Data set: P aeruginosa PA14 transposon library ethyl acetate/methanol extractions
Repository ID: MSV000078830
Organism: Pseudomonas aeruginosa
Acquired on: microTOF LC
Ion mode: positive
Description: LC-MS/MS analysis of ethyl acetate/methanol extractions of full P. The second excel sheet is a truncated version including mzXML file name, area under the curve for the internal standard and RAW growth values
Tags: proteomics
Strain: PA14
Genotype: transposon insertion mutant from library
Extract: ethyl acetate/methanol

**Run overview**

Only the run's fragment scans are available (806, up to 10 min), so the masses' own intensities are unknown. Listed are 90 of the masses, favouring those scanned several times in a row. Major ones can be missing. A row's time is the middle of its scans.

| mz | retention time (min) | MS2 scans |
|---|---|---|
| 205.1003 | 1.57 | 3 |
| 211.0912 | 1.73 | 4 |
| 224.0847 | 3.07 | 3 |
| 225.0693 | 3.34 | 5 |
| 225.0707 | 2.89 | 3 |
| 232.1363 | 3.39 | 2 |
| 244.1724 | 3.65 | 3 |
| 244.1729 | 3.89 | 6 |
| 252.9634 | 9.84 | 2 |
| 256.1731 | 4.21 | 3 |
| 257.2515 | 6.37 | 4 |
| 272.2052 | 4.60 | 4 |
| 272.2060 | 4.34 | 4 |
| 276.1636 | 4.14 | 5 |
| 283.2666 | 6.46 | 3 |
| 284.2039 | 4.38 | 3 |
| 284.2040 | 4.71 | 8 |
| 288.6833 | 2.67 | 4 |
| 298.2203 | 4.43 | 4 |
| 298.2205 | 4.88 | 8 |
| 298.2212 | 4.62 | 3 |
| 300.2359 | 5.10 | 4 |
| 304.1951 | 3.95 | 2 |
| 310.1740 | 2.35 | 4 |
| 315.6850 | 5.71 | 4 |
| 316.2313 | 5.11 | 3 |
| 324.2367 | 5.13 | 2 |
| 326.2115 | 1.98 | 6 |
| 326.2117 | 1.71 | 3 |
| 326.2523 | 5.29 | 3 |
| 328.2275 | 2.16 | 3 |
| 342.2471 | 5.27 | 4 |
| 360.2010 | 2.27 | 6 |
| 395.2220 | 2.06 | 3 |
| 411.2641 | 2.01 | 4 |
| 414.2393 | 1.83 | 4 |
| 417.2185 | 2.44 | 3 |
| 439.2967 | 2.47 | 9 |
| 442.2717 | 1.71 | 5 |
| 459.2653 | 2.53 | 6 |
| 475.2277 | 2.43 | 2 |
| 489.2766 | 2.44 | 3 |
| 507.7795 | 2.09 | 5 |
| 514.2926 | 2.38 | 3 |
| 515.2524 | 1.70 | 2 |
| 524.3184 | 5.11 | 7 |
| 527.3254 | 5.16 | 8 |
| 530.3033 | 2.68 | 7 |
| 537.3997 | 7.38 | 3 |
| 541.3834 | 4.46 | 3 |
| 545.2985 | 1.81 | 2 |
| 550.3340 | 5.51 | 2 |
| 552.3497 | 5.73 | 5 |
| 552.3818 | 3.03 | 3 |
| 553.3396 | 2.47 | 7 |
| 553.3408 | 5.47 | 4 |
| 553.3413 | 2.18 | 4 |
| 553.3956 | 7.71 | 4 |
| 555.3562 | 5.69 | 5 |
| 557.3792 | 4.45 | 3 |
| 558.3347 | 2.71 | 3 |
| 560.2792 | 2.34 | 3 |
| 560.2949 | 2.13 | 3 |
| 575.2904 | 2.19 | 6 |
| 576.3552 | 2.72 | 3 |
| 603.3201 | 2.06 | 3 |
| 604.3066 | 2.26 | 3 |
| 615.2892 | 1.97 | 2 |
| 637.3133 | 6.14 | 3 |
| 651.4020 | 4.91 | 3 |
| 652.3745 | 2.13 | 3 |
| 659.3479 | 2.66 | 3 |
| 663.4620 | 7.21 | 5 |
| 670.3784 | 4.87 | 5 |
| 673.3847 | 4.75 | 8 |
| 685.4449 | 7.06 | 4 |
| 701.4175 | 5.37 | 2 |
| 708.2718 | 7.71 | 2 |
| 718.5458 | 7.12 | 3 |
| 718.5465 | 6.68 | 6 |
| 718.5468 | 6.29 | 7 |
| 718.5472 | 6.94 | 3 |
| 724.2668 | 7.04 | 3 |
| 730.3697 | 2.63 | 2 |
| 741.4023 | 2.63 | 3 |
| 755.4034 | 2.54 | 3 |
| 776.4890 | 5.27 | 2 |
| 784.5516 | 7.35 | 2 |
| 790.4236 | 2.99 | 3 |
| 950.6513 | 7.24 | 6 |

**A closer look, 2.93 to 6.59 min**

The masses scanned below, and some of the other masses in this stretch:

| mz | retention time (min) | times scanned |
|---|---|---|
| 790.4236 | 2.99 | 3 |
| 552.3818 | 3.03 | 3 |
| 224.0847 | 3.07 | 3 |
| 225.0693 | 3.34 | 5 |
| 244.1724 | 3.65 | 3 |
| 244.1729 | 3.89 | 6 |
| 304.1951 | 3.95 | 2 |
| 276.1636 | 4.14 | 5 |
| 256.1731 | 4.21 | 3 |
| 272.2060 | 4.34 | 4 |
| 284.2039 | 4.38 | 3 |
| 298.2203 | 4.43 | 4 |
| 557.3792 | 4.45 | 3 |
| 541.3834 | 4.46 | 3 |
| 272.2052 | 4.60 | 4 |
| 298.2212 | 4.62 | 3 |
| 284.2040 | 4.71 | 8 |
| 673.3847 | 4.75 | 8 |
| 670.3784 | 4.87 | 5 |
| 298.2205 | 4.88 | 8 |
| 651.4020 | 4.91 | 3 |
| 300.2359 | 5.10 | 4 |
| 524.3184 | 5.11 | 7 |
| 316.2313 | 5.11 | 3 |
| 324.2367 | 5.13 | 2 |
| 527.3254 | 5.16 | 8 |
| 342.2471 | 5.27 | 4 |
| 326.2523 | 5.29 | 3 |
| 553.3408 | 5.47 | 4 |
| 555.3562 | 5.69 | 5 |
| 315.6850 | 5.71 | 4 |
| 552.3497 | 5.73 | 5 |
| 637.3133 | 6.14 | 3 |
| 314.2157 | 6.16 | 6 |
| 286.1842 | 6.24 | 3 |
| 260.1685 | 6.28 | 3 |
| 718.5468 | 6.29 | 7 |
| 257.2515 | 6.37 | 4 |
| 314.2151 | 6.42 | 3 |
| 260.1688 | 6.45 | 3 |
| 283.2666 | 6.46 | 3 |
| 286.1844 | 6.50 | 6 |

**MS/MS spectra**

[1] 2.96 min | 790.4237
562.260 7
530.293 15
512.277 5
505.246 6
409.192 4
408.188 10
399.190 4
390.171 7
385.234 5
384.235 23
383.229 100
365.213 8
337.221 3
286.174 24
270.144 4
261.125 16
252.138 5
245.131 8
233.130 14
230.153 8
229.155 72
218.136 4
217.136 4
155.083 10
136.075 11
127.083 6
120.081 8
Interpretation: Fragment formulas: 229.155 C11H21N2O3+, 136.075 C8H10NO+. [M+H]+ of C41H55N7O9; probably CCC(C)C(NC(=O)C1CCCN1C(=O)CNC(=O)C1CCCN1C(=O)C(Cc1ccccc1)NC(=O)C1CCCN1C(=O)C(N)Cc1ccc(O)cc1)C(=O)O or a near isomer. Confidence 0.71.

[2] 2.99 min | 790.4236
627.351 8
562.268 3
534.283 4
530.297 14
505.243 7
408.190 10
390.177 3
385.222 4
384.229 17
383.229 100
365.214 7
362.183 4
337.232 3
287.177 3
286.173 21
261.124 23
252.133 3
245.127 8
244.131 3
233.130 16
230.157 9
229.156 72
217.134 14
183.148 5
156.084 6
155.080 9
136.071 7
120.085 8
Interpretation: Ion C41H56N7O9+, likely [M+H]+ of C41H55N7O9; structure open. A better scan would help confirm this. Confidence 0.76.
Structure candidates for C41H55N7O9 [M+H]+, most likely first:
  CCC(C)C(NC(=O)C1CCCN1C(=O)CNC(=O)C1CCCN1C(=O)C(Cc1ccccc1)NC(=O)C1CCCN1C(=O)C(N)Cc1ccc(O)cc1)C(=O)O: 0.48
  none of these: 0.52

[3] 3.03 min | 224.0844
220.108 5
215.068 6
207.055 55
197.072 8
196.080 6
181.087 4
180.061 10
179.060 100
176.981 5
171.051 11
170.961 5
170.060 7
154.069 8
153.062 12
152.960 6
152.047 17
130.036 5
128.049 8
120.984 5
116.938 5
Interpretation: [M+H]+ of C13H9N3O, probably phenazine-1-carboxamide, NC(=O)c1cccc2nc3ccccc3nc12. Confidence 0.86. Likely class: Diazanaphthalenes. A better scan would help confirm this.
Structure candidates for C13H9N3O [M+H]+, most likely first:
  phenazine-1-carboxamide, NC(=O)c1cccc2nc3ccccc3nc12: 0.86
  none of these: 0.14

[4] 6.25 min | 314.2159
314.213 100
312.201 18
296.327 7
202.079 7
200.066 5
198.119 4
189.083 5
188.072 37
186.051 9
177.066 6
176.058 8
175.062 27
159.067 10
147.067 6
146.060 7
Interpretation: Likely metal adduct ion. Confidence 0.77.

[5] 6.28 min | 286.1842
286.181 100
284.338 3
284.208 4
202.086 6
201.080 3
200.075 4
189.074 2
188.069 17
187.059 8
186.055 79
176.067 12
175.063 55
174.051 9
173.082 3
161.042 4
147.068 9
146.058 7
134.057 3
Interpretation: Likely calcium adduct ion: CaC15H29NNa+. Confidence 0.79.

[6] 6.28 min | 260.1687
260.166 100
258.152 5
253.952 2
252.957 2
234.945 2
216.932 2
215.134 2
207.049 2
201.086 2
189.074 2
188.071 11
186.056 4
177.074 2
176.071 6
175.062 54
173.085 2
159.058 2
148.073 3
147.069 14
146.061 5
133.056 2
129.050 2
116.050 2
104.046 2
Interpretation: Ion C16H22NO2+, likely [M+H]+ of C16H21NO2; structure open. Confidence 0.76.
Structure candidates for C16H21NO2 [M+H]+, most likely first:
  2-heptyl-3-hydroxy-4(1H)-Quinolone, CCCCCCCc1nc2ccccc2c(O)c1O: 0.25
  none of these: 0.75

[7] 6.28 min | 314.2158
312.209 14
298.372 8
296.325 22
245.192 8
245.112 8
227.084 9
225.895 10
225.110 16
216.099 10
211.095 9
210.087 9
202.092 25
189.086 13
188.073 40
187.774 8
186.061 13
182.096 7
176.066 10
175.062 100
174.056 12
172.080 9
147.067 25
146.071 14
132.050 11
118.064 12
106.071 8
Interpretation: Ion formula probably C20H28NO2+. A better scan would help confirm this.

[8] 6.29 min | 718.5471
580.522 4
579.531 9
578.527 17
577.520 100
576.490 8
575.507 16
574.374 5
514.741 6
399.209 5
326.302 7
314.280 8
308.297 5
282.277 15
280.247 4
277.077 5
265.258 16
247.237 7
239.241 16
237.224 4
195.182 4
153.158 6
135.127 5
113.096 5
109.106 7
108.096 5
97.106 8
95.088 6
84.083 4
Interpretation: Ion formula probably C39H77NO8P+. Confidence 0.58.

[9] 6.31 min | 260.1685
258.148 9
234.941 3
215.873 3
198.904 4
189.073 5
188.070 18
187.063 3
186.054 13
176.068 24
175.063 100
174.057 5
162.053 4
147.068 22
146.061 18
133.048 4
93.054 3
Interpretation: Assigned ions: 188.070 C11H10NO2+, 174.057 C10H8NO2+, 146.061 C9H8NO+. Ion C16H22NO2+, likely [M+H]+ of C16H21NO2; structure open. Confidence 0.76.
Structure candidates for C16H21NO2 [M+H]+, most likely first:
  2-heptyl-3-hydroxy-4(1H)-Quinolone, CCCCCCCc1nc2ccccc2c(O)c1O: 0.25
  none of these: 0.75

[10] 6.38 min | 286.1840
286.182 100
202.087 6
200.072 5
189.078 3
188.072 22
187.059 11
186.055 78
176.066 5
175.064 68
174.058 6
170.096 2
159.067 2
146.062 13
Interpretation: Likely calcium adduct ion: CaC17H28N+. Confidence 0.81.

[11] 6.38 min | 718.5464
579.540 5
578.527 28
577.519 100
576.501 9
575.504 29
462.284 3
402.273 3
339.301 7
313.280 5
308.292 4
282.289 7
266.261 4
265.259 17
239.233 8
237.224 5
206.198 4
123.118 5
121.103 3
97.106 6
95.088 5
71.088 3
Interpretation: Fragment formulas: 578.527 C33H73NO4P+, 577.519 C37H69O4+, 575.504 C37H67O4+. Probably PE 34:1, C39H76NO8P, as [M+H]+. Confidence 0.72.

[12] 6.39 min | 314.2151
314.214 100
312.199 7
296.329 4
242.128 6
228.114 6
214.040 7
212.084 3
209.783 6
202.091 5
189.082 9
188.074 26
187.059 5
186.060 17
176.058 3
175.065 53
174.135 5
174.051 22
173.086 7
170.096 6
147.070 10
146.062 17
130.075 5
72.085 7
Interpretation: Likely metal adduct ion. Confidence 0.77.

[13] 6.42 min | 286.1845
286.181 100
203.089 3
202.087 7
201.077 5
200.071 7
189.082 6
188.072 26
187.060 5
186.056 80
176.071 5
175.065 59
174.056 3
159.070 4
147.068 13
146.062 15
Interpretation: Likely calcium adduct ion: CaC17H28N+. Confidence 0.81.

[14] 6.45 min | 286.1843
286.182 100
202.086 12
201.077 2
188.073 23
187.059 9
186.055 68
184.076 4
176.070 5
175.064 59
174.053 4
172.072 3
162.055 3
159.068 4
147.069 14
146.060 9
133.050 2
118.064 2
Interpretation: Likely calcium adduct ion: CaC15H29NNa+. Confidence 0.79.

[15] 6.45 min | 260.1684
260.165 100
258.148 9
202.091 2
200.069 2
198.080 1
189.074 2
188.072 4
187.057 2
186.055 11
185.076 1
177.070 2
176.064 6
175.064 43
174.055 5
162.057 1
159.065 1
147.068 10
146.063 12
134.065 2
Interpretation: Likely calcium adduct ion: CaC15H26N+. A better scan would help confirm this. Confidence 0.63.

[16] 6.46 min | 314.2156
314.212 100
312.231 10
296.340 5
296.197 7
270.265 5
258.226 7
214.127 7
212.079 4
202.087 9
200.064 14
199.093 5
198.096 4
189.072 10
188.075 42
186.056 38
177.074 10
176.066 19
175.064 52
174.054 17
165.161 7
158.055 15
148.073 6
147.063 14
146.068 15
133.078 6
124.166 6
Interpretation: Ion formula probably C20H28NO2+. A better scan would help confirm this.

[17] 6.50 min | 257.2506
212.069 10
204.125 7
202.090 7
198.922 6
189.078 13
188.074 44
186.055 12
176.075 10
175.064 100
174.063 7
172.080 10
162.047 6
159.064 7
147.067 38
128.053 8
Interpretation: Ion formula probably C16H33O2+. A better scan would help confirm this. Much of the strong signal is not assigned to this ion.

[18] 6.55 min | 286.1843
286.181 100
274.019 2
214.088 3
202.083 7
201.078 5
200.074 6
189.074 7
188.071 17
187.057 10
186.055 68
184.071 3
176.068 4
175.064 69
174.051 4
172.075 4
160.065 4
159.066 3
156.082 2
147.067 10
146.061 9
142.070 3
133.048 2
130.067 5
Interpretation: Likely calcium adduct ion: CaC15H29NNa+. Confidence 0.79.

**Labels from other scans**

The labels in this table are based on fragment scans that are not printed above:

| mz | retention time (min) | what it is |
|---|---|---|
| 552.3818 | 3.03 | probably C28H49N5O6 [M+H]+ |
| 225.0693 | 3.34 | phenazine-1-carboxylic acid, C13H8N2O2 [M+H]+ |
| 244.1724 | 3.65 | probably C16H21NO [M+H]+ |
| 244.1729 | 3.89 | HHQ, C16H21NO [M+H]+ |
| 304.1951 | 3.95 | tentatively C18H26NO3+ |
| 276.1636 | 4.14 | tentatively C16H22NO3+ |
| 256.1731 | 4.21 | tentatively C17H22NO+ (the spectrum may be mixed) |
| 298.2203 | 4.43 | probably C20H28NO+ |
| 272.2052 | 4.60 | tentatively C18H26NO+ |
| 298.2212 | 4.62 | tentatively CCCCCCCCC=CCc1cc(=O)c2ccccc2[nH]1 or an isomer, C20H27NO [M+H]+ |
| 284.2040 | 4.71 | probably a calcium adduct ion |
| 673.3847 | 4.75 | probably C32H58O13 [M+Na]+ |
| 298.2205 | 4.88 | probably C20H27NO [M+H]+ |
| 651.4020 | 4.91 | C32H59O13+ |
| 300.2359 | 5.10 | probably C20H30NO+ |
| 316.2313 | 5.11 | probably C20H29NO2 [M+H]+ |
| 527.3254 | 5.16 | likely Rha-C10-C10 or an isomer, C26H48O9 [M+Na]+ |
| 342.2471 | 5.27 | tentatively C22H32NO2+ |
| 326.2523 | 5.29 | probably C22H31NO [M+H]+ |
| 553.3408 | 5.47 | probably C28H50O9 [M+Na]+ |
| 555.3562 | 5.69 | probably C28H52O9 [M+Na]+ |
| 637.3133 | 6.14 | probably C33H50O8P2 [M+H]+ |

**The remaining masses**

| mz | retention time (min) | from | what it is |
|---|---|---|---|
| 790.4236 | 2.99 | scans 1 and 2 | likely CCC(C)C(NC(=O)C1CCCN1C(=O)CNC(=O)C1CCCN1C(=O)C(Cc1ccccc1)NC(=O)C1CCCN1C(=O)C(N)Cc1ccc(O)cc1)C(=O)O or an isomer, C41H55N7O9 [M+H]+ |
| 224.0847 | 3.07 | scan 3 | likely phenazine-1-carboxamide, C13H9N3O [M+H]+ |
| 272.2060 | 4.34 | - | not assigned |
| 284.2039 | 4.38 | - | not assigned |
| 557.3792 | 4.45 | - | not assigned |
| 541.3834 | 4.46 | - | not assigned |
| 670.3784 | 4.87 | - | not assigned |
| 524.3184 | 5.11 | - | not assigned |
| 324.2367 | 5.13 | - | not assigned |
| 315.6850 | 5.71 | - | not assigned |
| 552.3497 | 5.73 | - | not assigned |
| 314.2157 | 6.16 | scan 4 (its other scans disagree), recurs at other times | probably a metal adduct ion (perhaps background, or a peak's tail) |
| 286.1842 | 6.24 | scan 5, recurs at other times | probably a calcium adduct ion (perhaps background, or a peak's tail) |
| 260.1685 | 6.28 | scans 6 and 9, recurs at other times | probably C16H21NO2 [M+H]+ (perhaps background, or a peak's tail) |
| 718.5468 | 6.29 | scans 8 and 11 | likely PE 34:1, C39H76NO8P [M+H]+ |
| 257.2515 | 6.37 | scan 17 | tentatively C16H33O2+ (the spectrum may be mixed) |
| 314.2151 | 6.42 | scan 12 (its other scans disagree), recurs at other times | probably a metal adduct ion (perhaps background, or a peak's tail) |
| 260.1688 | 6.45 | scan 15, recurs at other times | probably a calcium adduct ion (perhaps background, or a peak's tail) |
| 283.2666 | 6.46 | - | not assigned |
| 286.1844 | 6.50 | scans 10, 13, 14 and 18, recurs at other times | probably a calcium adduct ion (perhaps background, or a peak's tail) |